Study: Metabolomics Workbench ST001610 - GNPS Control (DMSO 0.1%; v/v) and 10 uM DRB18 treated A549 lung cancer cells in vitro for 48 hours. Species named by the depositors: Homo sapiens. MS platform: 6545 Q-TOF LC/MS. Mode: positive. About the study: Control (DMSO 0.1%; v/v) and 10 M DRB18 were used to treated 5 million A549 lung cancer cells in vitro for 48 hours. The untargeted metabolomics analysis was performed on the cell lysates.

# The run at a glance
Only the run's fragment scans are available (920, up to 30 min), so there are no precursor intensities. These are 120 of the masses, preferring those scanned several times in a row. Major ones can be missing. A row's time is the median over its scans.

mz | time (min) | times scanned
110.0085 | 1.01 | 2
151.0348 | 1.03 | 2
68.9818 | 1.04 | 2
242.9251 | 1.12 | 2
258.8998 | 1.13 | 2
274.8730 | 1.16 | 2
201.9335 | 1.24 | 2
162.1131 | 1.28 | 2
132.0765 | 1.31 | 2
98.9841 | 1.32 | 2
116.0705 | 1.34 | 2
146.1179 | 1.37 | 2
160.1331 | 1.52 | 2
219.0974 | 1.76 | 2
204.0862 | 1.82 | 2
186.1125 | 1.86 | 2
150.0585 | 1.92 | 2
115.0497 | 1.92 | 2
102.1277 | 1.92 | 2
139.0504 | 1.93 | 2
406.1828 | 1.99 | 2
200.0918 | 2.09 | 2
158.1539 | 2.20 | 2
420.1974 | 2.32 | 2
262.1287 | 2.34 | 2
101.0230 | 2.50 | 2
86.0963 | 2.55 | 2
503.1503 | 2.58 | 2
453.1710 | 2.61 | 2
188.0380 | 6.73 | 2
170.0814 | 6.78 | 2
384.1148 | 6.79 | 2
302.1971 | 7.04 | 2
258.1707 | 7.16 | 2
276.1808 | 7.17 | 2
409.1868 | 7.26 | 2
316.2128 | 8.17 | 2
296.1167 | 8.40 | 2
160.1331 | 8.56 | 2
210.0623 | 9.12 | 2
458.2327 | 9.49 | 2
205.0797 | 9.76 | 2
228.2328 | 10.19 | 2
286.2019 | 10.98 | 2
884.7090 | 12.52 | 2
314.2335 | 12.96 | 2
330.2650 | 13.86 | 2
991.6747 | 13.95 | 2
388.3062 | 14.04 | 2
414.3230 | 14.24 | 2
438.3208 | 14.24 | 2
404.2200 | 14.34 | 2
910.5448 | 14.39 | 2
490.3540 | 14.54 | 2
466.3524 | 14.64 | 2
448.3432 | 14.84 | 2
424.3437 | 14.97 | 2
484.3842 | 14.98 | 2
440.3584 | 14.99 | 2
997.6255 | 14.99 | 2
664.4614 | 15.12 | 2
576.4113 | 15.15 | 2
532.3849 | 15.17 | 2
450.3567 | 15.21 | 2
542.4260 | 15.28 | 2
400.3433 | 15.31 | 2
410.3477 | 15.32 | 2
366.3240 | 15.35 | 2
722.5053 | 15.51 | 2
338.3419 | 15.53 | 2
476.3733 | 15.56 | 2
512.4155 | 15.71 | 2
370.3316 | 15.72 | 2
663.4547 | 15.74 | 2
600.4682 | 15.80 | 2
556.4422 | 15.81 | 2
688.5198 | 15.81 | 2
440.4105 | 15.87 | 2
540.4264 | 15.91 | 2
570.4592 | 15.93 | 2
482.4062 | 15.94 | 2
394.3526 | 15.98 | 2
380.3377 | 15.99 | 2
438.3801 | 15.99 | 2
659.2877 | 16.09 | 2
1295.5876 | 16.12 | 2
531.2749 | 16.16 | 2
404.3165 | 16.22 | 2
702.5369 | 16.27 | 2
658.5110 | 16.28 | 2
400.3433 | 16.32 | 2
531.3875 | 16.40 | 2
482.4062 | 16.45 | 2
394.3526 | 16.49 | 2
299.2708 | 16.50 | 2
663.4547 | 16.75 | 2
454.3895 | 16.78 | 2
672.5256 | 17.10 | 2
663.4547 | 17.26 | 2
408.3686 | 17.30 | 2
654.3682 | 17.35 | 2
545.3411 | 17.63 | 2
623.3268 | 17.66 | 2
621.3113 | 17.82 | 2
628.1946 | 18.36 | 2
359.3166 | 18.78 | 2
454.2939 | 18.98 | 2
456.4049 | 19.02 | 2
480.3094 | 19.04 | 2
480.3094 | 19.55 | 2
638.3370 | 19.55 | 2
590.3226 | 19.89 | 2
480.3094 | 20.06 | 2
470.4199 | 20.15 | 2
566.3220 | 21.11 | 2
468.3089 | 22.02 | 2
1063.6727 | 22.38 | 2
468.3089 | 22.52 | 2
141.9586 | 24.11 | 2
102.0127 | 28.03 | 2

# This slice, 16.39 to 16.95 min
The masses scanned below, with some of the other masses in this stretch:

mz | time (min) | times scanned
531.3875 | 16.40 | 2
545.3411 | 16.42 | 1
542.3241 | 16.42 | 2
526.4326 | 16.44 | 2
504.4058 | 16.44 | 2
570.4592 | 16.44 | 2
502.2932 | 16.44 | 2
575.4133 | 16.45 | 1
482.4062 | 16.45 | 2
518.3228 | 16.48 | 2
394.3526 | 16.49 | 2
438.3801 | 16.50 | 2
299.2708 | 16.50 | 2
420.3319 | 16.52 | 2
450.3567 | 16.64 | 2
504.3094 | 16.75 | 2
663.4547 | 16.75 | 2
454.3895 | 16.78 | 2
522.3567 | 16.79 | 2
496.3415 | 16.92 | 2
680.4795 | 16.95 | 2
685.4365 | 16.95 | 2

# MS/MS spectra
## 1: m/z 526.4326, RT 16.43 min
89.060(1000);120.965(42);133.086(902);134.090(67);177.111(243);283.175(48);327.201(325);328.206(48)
Likely formula C27H56O8 ([M+NH4]+, ion C27H60NO8+). (p = 0.97).
Structure candidates for C27H56O8 [M+NH4]+, most likely first: 0.19 CCCCCCCCCCCCCOCCOCCOCCOCCOCCOCCOCCO; 0.10 CCCCCCCCCCCC(C)OCCOCCOCCOCCOCCOCCOCCO (in silico); 0.71 something else
Fragment ions: 283.175 C12H27O7+; 327.201 C14H31O8+

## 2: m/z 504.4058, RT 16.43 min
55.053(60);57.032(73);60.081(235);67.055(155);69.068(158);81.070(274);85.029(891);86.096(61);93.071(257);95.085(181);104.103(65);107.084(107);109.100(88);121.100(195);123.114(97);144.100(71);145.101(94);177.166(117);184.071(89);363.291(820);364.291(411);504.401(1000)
Low-mass fragments fit 145.101 C11H13+, 95.085 C7H11+, 86.096 C5H12N+, 85.029 C4H5O2+, 81.070 C6H9+, 67.055 C5H7+, 60.081 C3H10N+. Often a marker: 85.029 (the acylcarnitine marker); isomers are possible.

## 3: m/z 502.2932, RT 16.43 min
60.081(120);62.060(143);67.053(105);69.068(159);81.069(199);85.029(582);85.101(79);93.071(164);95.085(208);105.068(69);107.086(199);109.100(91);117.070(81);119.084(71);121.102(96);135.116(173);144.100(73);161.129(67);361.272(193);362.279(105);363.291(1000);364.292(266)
Mass differences fit C2H8NO4P to 361.272. Low-mass fragments fit 135.116 C10H15+, 121.102 C9H13+, 117.070 C9H9+, 107.086 C8H11+, 95.085 C7H11+, 85.101 C6H13+, 85.029 C4H5O2+, 81.069 C6H9+, 62.060 C2H8NO+, 60.081 C3H10N+. Often a marker: 85.029 (the acylcarnitine marker); isomers are possible. Formula candidates: C23H46NNaO7P+ 0.24.

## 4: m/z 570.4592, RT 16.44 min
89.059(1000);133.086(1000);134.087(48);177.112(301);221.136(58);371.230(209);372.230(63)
Likely formula C29H60O9 ([M+NH4]+, ion C29H64NO9+). (p = 0.96).
Structure candidates for C29H60O9 [M+NH4]+, most likely first: 0.26 CCCCCCCCCCCC(C)OCCOCCOCCOCCOCCOCCOCCOCCO; 0.14 CCCCCCCCCCCCCOCCOCCOCCOCCOCCOCCOCCOCCO; 0.04 CCCCCCCCCCC(CC)OCCOCCOCCOCCOCCOCCOCCOCCO (in silico); 0.03 CCCCCCC(CCCCCC)OCCOCCOCCOCCOCCOCCOCCOCCO (in silico); 0.53 something else
Fragment ions: 89.059 C4H9O2+; 133.086 C6H13O3+; 177.112 C8H17O4+

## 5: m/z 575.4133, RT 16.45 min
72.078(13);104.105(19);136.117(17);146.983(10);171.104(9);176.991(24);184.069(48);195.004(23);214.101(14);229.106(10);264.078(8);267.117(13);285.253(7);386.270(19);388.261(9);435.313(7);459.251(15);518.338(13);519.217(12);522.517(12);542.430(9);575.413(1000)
Appears at about the same time as scan 4, and the two masses fit one molecule, C29H60O9, as [M+NH4]+ there and [M+Na]+ here. That would make the ion C29H60NaO9+.

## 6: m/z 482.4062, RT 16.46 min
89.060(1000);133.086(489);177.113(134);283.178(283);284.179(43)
Likely formula C25H52O7 ([M+NH4]+, ion C25H56NO7+). (p = 0.92). Likely class: Organooxygen compounds.
Structure candidates for C25H52O7 [M+NH4]+, most likely first: 0.28 CCCCCCCCCCCCCOCCOCCOCCOCCOCCOCCO; 0.06 CCCCCCCCCCCC(C)OCCOCCOCCOCCOCCOCCO (in silico); 0.66 something else

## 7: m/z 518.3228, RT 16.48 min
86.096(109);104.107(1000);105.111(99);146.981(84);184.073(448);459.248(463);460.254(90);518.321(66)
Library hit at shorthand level: LPC 16:0 | C24H50NO7P | [M+Na]+. Branching and the place of the chain on the backbone are not determined.
Fragment ions: 86.096 C5H12N+; 104.107 C5H14NO+; 146.981 C2H5NaO4P+; 459.248 C21H41NaO7P+; 518.321 precursor

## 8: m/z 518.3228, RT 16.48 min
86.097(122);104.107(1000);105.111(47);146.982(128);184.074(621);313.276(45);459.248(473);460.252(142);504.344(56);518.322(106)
C24H50NO7P, [M+Na]+: LPC 16:0 or an isomer (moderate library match).
Fragment ions: 86.097 C5H12N+; 104.107 C5H14NO+; 146.982 C2H5NaO4P+; 459.248 C21H41NaO7P+; 518.322 precursor

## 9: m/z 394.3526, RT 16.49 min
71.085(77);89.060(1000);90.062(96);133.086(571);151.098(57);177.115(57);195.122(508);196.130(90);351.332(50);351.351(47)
Likely formula C21H44O5 ([M+NH4]+, ion C21H48NO5+). (p = 0.95).
Structure candidates for C21H44O5 [M+NH4]+, most likely first: 0.13 2-[2-[2-(2-tridecoxyethoxy)ethoxy]ethoxy]ethanol, CCCCCCCCCCCCCOCCOCCOCCOCCO; 0.06 2-[2-[2-(2-tridecan-7-yloxyethoxy)ethoxy]ethoxy]ethanol, CCCCCCC(CCCCCC)OCCOCCOCCOCCO; 0.04 CCCCCCCCCCCC(C)OCCOCCOCCOCCO (in silico); 0.77 something else
Fragment ions: 71.085 C5H11+; 195.122 C8H19O5+

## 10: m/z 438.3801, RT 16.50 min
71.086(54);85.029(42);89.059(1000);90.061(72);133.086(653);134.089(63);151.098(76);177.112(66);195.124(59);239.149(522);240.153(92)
Likely formula C23H48O6 ([M+NH4]+, ion C23H52NO6+). (p = 0.89).
Structure candidates for C23H48O6 [M+NH4]+, most likely first: 0.13 2-[2-[2-[2-(2-tridecoxyethoxy)ethoxy]ethoxy]ethoxy]ethanol, CCCCCCCCCCCCCOCCOCCOCCOCCOCCO; 0.08 CCCCCCCCCCCC(C)OCCOCCOCCOCCOCCO (in silico); 0.03 CCCCCCCC(CCCCC)OCCOCCOCCOCCOCCO; 0.76 something else
Fragment ions: 71.086 C5H11+; 85.029 C4H5O2+; 239.149 C10H23O6+

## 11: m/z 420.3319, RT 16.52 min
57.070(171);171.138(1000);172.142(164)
[M+NH4]+ of C22H42O6, probably Triethylene glycol bis(2-ethylhexanoate), CCCCC(CC)C(=O)OCCOCCOCCOC(=O)C(CC)CCCC. (p = 0.85).
Structure candidates for C22H42O6 [M+NH4]+, most likely first: 0.85 Triethylene glycol bis(2-ethylhexanoate), CCCCC(CC)C(=O)OCCOCCOCCOC(=O)C(CC)CCCC; 0.15 something else
Fragment ions: 57.070 C4H9+; 171.138 C10H19O2+

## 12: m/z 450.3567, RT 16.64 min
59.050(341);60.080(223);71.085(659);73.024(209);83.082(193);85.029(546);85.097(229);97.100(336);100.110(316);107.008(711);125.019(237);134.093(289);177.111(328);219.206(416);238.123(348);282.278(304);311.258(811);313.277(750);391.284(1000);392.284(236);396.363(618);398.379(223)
CAR 20:3, C27H47NO4, [M+H]+; acylcarnitine by its class-specific fragments.
Fragment ions: 59.050 C3H7O+; 60.080 C3H10N+; 71.085 C5H11+; 85.029 C4H5O2+; 282.278 C18H36NO+; 311.258 C19H35O3+; 313.277 C22H35N+•; 391.284 C24H39O4+

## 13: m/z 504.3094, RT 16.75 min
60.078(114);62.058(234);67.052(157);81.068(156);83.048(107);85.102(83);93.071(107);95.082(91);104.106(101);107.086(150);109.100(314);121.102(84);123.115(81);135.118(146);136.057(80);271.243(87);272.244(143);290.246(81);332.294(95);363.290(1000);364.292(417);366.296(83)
Fragments are those of a lysophosphatidylethanolamine. Mass fits LPE 20:3, C25H46NO7P, as [M+H]+. Double-bond position and branching are not determined.
Fragment ions: 93.071 C7H9+; 107.086 C8H11+; 271.243 C20H31+; 290.246 C19H32NO+; 332.294 C22H38NO+; 363.290 C23H39O3+

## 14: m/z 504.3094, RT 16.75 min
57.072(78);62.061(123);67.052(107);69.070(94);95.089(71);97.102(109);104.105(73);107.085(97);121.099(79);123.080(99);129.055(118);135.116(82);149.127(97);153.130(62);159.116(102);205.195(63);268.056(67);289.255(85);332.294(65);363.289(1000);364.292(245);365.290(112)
Fragments are those of a lysophosphatidylethanolamine. Mass fits LPE 20:3, C25H46NO7P, as [M+H]+. Double-bond position and branching are not determined.
Fragment ions: 69.070 C5H9+; 107.085 C8H11+; 123.080 C8H11O+; 129.055 C6H9O3+; 159.116 C12H15+; 205.195 C15H25+; 268.056 C8H15NO7P+; 332.294 C22H38NO+; 363.289 C23H39O3+

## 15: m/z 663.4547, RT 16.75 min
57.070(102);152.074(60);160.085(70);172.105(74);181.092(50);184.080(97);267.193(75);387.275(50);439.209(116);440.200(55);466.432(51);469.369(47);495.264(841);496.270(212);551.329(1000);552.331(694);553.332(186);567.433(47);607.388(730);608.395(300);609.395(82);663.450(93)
[M+H]+ of C42H63O4P. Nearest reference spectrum Tris(2,4-di-tert-butylphenyl)phosphate, CC(C)(C)c1ccc(OP(=O)(Oc2ccc(C(C)(C)C)cc2C(C)(C)C)Oc2ccc(C(C)(C)C)cc2C(C)(C)C)c(C(C)(C)C)c1; the fit is partial, so an isomer is as likely.
Fragment ions: 495.264 C30H40O4P+; 551.329 C34H48O4P+; 607.388 C38H56O4P+; 608.395 C38H57O4P+•; 663.450 precursor

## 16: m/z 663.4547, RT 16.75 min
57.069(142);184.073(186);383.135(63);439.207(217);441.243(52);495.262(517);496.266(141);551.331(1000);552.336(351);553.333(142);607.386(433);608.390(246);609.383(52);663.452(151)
[M+H]+ of C42H63O4P; probably Tris(2,4-di-tert-butylphenyl)phosphate, CC(C)(C)c1ccc(OP(=O)(Oc2ccc(C(C)(C)C)cc2C(C)(C)C)Oc2ccc(C(C)(C)C)cc2C(C)(C)C)c(C(C)(C)C)c1 or a near isomer. (p = 0.72).
Structure candidates for C42H63O4P [M+H]+, most likely first: 0.40 Tris(2,4-di-tert-butylphenyl)phosphate, CC(C)(C)c1ccc(OP(=O)(Oc2ccc(C(C)(C)C)cc2C(C)(C)C)Oc2ccc(C(C)(C)C)cc2C(C)(C)C)c(C(C)(C)C)c1; 0.60 something else
Fragment ions: 57.069 C4H9+; 495.262 C30H40O4P+; 551.331 C34H48O4P+; 663.452 precursor

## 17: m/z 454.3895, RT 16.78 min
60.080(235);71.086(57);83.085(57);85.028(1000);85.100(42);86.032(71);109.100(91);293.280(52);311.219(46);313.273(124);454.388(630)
[M+H]+ of CAR 20:1, C27H51NO4 (rule-based lipid annotation).
Fragment ions: 60.080 C3H10N+; 71.086 C5H11+; 83.085 C6H11+; 85.028 C4H5O2+; 311.219 C18H31O4+; 313.273 C19H37O3+; 454.388 precursor

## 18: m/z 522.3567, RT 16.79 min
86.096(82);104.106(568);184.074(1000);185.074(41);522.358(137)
LPC 18:1, C26H52NO7P, [M+H]+; lysophosphatidylcholine by its class-specific fragments.
Fragment ions: 86.096 C5H12N+; 104.106 C5H14NO+; 184.074 C5H15NO4P+; 522.358 precursor

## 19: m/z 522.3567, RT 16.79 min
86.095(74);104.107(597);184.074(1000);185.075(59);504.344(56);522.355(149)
[M+H]+ of LPC 18:1, C26H52NO7P (rule-based lipid annotation). The chain is known only by its carbons and double bonds.
Fragment ions: 104.107 C5H14NO+; 184.074 C5H15NO4P+; 504.344 C26H51NO6P+; 522.355 precursor

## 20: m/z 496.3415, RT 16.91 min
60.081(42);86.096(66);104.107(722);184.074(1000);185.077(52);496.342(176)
Lipid: LPC 16:0 (C24H50NO7P, [M+H]+).
Fragment ions: 60.081 C3H10N+; 86.096 C5H12N+; 104.107 C5H14NO+; 184.074 C5H15NO4P+; 496.342 precursor

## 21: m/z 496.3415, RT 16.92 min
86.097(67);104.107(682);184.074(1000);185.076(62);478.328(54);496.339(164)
LPC 16:0, C24H50NO7P, [M+H]+; lysophosphatidylcholine by its class-specific fragments. Branching and the place of the chain on the backbone are not determined.
Fragment ions: 86.097 C5H12N+; 104.107 C5H14NO+; 184.074 C5H15NO4P+; 478.328 C24H49NO6P+; 496.339 precursor

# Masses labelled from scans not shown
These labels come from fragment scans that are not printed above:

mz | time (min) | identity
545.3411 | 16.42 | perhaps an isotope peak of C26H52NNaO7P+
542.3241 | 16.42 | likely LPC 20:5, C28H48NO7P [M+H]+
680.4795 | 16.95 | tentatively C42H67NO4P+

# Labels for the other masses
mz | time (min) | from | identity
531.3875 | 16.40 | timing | probably [M+Na]+ of the molecule that gives 526.4326 (C27H56O8), in a PEG-type series, so probably a contaminant
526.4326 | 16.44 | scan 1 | probably C27H56O8 [M+NH4]+, in a PEG-type series, so probably a contaminant
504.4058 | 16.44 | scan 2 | no label
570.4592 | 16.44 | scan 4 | probably C29H60O9 [M+NH4]+, in a PEG-type series, so probably a contaminant
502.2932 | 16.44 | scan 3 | no label
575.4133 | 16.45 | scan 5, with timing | probably [M+Na]+ of the molecule that gives 570.4592 (C29H60O9), in a PEG-type series, so probably a contaminant
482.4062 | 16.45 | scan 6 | probably C25H52O7 [M+NH4]+, in a PEG-type series, so probably a contaminant
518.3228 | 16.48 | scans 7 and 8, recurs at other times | putatively LPC 16:0, C24H50NO7P [M+Na]+ (perhaps background, or a peak's tail)
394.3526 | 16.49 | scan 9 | probably C21H44O5 [M+NH4]+, in a PEG-type series, so probably a contaminant
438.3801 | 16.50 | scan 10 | probably C23H48O6 [M+NH4]+, in a PEG-type series, so probably a contaminant
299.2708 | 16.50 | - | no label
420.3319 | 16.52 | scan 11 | likely Triethylene glycol bis(2-ethylhexanoate), C22H42O6 [M+NH4]+, usually a lab contaminant
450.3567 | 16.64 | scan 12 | CAR 20:3, C27H47NO4 [M+H]+
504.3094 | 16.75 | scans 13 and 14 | LPE 20:3, C25H46NO7P [M+H]+
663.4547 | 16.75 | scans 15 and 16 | likely Tris(2,4-di-tert-butylphenyl)phosphate or an isomer, C42H63O4P [M+H]+, usually a lab contaminant
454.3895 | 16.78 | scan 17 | CAR 20:1, C27H51NO4 [M+H]+
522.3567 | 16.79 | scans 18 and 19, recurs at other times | LPC 18:1, C26H52NO7P [M+H]+ (perhaps background, or a peak's tail)
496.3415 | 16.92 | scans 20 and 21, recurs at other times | LPC 16:0, C24H50NO7P [M+H]+ (perhaps background, or a peak's tail)
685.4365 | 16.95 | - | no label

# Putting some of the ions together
- At 16.44 min, 2 masses probably come from one molecule, C27H56O8, in a PEG-type series, so probably a contaminant: 526.4326 [M+NH4]+ and 531.3875 [M+Na]+.
- At 16.44 min, 2 masses probably come from one molecule, C29H60O9, in a PEG-type series, so probably a contaminant: 570.4592 [M+NH4]+ and 575.4133 [M+Na]+.